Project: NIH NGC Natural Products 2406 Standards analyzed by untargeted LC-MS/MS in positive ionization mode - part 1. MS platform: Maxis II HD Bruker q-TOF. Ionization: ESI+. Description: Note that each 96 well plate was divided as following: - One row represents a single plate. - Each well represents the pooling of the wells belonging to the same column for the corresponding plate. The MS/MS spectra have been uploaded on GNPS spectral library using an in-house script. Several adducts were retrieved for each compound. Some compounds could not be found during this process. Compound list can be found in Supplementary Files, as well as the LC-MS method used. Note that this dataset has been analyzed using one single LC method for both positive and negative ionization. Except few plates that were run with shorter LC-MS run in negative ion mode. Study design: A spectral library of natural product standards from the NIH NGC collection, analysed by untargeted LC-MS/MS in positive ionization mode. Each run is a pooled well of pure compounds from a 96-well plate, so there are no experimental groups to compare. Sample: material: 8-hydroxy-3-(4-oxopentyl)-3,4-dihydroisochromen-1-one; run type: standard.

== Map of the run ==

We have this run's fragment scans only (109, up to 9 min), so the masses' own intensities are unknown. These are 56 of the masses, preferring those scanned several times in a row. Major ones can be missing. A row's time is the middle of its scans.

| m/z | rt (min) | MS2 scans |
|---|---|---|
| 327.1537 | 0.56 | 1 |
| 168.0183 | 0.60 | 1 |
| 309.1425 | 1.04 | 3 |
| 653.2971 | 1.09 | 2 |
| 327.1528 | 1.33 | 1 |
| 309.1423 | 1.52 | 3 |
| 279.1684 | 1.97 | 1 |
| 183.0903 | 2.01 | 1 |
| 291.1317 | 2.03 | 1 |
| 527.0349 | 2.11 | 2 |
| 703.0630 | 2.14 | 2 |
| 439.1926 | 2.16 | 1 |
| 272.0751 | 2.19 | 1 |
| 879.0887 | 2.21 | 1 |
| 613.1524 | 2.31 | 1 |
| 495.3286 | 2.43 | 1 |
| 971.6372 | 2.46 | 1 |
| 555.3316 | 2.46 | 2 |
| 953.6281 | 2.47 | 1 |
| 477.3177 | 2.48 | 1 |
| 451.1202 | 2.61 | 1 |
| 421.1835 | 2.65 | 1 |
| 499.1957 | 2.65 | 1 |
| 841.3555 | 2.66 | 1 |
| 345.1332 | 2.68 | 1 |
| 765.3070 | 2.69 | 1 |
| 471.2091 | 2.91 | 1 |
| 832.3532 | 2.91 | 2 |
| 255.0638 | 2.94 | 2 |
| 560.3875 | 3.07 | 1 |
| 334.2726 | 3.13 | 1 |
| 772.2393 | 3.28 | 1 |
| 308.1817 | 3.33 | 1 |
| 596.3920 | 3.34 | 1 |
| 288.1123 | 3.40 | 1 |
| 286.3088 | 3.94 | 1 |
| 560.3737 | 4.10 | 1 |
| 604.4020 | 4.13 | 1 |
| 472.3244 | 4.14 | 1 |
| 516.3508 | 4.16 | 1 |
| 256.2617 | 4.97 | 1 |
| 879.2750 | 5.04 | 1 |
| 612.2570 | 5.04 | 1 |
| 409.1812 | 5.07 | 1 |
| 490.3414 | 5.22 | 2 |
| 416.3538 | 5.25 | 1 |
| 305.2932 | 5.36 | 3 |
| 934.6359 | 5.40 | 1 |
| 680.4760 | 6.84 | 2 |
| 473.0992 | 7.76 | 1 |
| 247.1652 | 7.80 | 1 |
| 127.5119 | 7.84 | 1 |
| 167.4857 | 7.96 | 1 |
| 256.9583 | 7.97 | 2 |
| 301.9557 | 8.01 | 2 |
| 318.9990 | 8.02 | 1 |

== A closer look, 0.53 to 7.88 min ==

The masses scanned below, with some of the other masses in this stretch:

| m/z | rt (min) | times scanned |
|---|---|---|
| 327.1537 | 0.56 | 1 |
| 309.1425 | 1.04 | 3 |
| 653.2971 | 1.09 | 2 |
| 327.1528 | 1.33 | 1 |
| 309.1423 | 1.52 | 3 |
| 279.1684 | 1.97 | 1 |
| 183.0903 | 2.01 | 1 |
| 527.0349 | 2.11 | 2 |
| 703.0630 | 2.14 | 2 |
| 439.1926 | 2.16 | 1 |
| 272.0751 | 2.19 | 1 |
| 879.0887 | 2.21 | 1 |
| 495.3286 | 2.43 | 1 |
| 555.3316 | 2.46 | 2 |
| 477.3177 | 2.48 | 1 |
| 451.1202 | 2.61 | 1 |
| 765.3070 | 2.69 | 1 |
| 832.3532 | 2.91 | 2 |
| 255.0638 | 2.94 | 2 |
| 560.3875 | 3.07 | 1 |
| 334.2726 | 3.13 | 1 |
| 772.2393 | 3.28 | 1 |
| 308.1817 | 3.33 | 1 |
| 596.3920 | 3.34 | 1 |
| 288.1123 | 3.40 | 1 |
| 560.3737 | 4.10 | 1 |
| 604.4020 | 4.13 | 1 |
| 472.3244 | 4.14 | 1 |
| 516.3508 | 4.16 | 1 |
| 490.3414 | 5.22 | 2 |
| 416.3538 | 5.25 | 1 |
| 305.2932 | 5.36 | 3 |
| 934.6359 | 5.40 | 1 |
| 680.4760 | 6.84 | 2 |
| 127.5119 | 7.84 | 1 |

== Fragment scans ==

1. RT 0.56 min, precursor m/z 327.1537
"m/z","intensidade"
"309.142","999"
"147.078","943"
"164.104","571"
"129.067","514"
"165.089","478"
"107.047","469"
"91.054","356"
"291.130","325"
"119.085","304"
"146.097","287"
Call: [M+H]+ of C15H22N2O6, probably CC(NC(=O)C(N)CC(O)C(=O)O)C(O)C12CC1CC=CC2=O. Likely class: Carboxylic acids and derivatives.
Peaks:
- m/z 91.054 C7H7+
- m/z 107.047 C7H7O+
- m/z 119.085 C9H11+
- m/z 129.067 C5H9N2O2+
- m/z 146.097 C10H12N+
- m/z 147.078 C10H11O+
- m/z 165.089 C10H13O2+
- m/z 291.130 C15H19N2O4+
- m/z 309.142 C15H21N2O5+
Possible structures for C15H22N2O6 [M+H]+ (probability):
- CC(NC(=O)C(N)CC(O)C(=O)O)C(O)C12CC1CC=CC2=O (86%)
- CC(NC(=O)C(O)CC(N)C(=O)O)C(=O)C1C2CCCC(=O)C21 (4%)
- not listed (10%)

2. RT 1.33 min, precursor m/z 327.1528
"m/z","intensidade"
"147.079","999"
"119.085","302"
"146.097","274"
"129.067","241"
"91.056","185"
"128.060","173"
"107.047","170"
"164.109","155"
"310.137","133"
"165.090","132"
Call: Tentatively CC(NC(=O)C(N)CC(O)C(=O)O)C(O)C12CC1CC=CC2=O (C15H22N2O6, [M+H]+). Likely class: Carboxylic acids and derivatives.
Peaks:
- m/z 91.056 C7H7+
- m/z 107.047 C7H7O+
- m/z 119.085 C9H11+
- m/z 146.097 C10H12N+
- m/z 147.079 C10H11O+
- m/z 165.090 C10H13O2+
Possible structures for C15H22N2O6 [M+H]+ (probability):
- CC(NC(=O)C(N)CC(O)C(=O)O)C(O)C12CC1CC=CC2=O (55%)
- not listed (45%)

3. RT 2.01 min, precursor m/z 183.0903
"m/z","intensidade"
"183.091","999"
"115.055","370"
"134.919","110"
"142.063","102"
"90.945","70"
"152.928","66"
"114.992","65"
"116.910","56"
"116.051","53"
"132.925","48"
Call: Tentatively Harman, Cc1nccc2c1[nH]c1ccccc12 (C12H10N2, [M+H]+).
Peaks:
- m/z 115.055 C9H7+
- m/z 116.051 C8H6N+
- m/z 142.063 C10H8N+
- m/z 183.091 precursor
Possible structures for C12H10N2 [M+H]+ (probability):
- Harman, Cc1nccc2c1[nH]c1ccccc12 (58%)
- Marinoquinoline A, Cc1nc2ccccc2c2cc[nH]c12 (5%)
- not listed (37%)

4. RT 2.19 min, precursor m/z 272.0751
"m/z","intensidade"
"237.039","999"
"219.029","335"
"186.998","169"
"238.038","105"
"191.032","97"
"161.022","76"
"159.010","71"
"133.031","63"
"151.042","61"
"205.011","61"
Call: C11H10O7, seen as [M+NH4]+; assigned to COc1c(C)c(O)c(C(=O)O)c2c1C(=O)OC2O. Likely class: Benzene and substituted derivatives.
Peaks:
- m/z 161.022 C9H5O3+
- m/z 191.032 C10H7O4+
- m/z 219.029 C11H7O5+
- m/z 237.039 C11H9O6+
Possible structures for C11H10O7 [M+NH4]+ (probability):
- COc1c(C)c(O)c(C(=O)O)c2c1C(=O)OC2O (100%)
- not listed (0%)

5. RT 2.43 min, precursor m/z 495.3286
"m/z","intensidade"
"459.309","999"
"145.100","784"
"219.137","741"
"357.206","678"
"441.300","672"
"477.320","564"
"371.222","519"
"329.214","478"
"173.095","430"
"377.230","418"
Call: Tentatively CC(CC(O)C(C)(O)C1CCC2(O)C3=C(CCC12C)C1(C)CC(O)C(O)CC1C(=O)C3)C(C)(C)O (C28H46O7, [M+H]+). Likely class: Steroids and steroid derivatives.
Peaks:
- m/z 145.100 C11H13+
- m/z 173.095 C12H13O+
- m/z 219.137 C14H19O2+
- m/z 377.230 C22H33O5+
- m/z 441.300 C28H41O4+
- m/z 459.309 C28H43O5+
- m/z 477.320 C28H45O6+
Possible structures for C28H46O7 [M+H]+ (probability):
- CC(CC(O)C(C)(O)C1CCC2(O)C3=C(CCC12C)C1(C)CC(O)C(O)CC1C(=O)C3)C(C)(C)O (54%)
- Panuosterone, CC(C)C(C)(O)CC(O)C(C)(O)C1CCC2(O)C3=CC(=O)C4CC(O)C(O)CC4(C)C3CCC12C (20%)
- makisterone B, CC(CO)C(C)CC(O)C(C)(O)C1CCC2(O)C3=CC(=O)C4CC(O)C(O)CC4(C)C3CCC12C (9%)
- CC(CO)CC(C)C(O)C(C)(O)C1CCC2(O)C3=CC(=O)C4CC(O)C(O)CC4(C)C3CCC12C (4%)
- not listed (13%)

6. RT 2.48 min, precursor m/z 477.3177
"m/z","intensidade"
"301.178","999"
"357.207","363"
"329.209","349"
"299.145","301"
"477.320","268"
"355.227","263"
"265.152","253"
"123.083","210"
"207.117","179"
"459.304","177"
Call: The ion is C28H45O6+.
Peaks:
- m/z 207.117 C16H15+
- m/z 299.145 C15H23O6+
- m/z 301.178 C19H25O3+
- m/z 329.209 C21H29O3+
- m/z 459.304 C28H43O5+
- m/z 477.320 precursor

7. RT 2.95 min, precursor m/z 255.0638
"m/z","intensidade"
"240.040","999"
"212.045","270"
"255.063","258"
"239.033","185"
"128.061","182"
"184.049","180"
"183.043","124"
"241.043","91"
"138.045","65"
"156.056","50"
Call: Ion C15H11O4+, likely [M+H]+ of C15H10O4; structure open.
Peaks:
- m/z 183.043 C12H7O2+
- m/z 255.063 precursor
Possible structures for C15H10O4 [M+H]+ (probability):
- 2-Hydroxy-1-methoxy anthraquinone, COc1c(O)ccc2c1C(=O)c1ccccc1C2=O (21%)
- 1-Hydroxy-2-methoxyanthraquinone, COc1ccc2c(c1O)C(=O)c1ccccc1C2=O (5%)
- not listed (74%)

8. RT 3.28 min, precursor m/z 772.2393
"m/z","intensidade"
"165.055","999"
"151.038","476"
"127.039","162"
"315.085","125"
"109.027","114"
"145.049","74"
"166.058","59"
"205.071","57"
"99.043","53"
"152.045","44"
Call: Tentative composition C37H42NO17+.
Peaks:
- m/z 99.043 C5H7O2+
- m/z 109.027 C6H5O2+
- m/z 127.039 C6H7O3+
- m/z 145.049 C6H9O4+
- m/z 151.038 C8H7O3+
- m/z 165.055 C9H9O3+
- m/z 205.071 C8H13O6+
- m/z 315.085 C17H15O6+

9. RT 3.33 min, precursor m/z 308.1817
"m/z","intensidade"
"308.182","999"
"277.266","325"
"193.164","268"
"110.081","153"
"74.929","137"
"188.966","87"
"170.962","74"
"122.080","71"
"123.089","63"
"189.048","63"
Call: Tentative composition C15H27NNaO4+. Another ion of the same compound would help confirm this.

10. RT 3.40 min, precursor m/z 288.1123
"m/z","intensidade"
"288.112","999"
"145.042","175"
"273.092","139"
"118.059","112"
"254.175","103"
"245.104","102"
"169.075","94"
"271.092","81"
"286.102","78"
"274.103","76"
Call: The ion is C18H14N3O+.

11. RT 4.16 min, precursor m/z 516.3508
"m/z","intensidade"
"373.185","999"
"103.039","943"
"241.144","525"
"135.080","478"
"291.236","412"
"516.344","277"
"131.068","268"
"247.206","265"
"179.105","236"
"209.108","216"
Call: The ion is C27H50NO8+.
Peaks:
- m/z 103.039 C4H7O3+
- m/z 131.068 C6H11O3+
- m/z 135.080 C9H11O+
- m/z 179.105 C11H15O2+
- m/z 241.144 C13H21O4+
- m/z 247.206 C17H27O+
- m/z 373.185 C18H29O8+

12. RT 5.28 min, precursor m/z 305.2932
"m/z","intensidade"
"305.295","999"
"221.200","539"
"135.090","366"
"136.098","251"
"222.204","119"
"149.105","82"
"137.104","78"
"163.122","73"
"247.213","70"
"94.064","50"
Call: The ion is C20H37N2+.
Peaks:
- m/z 94.064 C6H8N+
- m/z 135.090 C8H11N2+
- m/z 149.105 C9H13N2+
- m/z 163.122 C10H15N2+
- m/z 221.200 C14H25N2+
- m/z 305.295 precursor

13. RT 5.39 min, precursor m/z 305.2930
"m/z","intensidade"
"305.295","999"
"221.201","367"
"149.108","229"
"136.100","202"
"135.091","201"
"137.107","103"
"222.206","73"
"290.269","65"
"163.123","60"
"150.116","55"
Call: The ion is C20H37N2+.
Peaks:
- m/z 135.091 C8H11N2+
- m/z 137.107 C8H13N2+
- m/z 149.108 C9H13N2+
- m/z 163.123 C10H15N2+
- m/z 221.201 C14H25N2+
- m/z 305.295 precursor

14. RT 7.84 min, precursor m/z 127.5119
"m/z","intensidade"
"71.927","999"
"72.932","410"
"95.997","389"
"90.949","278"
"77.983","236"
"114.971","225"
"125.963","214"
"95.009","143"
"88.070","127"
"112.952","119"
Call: Likely inorganic or metal-containing ion. A better scan would help confirm this.

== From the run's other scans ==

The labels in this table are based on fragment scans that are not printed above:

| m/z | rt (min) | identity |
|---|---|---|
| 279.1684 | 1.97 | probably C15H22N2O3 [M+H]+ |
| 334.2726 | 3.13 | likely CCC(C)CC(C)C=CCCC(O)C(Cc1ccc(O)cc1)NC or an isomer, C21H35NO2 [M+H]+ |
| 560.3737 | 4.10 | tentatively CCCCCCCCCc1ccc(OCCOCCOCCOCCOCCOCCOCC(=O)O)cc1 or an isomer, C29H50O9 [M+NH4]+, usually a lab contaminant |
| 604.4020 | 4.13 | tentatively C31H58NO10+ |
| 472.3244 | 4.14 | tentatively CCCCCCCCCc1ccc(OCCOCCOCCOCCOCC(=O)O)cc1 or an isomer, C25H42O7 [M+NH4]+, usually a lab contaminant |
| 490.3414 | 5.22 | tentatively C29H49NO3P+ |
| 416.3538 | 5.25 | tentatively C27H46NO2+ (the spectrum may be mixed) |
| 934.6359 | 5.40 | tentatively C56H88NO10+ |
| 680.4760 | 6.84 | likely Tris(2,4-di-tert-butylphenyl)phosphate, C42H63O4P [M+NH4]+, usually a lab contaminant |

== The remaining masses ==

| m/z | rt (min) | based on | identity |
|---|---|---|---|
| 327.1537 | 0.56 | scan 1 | likely CC(NC(=O)C(N)CC(O)C(=O)O)C(O)C12CC1CC=CC2=O, C15H22N2O6 [M+H]+ |
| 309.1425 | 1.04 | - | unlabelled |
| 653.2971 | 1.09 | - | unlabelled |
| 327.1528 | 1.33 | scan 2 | tentatively CC(NC(=O)C(N)CC(O)C(=O)O)C(O)C12CC1CC=CC2=O, C15H22N2O6 [M+H]+ |
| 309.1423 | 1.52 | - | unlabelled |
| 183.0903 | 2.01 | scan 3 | tentatively Harman, C12H10N2 [M+H]+ |
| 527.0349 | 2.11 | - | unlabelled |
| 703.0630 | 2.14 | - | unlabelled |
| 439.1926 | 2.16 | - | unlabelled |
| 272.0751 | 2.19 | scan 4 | COc1c(C)c(O)c(C(=O)O)c2c1C(=O)OC2O, C11H10O7 [M+NH4]+ |
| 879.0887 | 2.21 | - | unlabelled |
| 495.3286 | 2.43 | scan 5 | tentatively CC(CC(O)C(C)(O)C1CCC2(O)C3=C(CCC12C)C1(C)CC(O)C(O)CC1C(=O)C3)C(C)(C)O, C28H46O7 [M+H]+ |
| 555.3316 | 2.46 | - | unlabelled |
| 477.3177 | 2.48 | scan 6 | C28H45O6+ |
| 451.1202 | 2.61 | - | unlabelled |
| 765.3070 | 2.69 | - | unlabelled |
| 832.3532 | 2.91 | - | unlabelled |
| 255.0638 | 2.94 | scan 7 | probably C15H10O4 [M+H]+ |
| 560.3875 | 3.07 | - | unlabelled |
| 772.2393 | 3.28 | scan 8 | tentatively C37H42NO17+ |
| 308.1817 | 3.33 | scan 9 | tentatively C15H27NNaO4+ |
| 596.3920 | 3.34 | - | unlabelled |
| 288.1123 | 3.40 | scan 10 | probably C18H14N3O+ |
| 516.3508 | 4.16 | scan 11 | C27H50NO8+ |
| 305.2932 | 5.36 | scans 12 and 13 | C20H37N2+ |
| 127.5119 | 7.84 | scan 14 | probably an inorganic or metal-containing ion |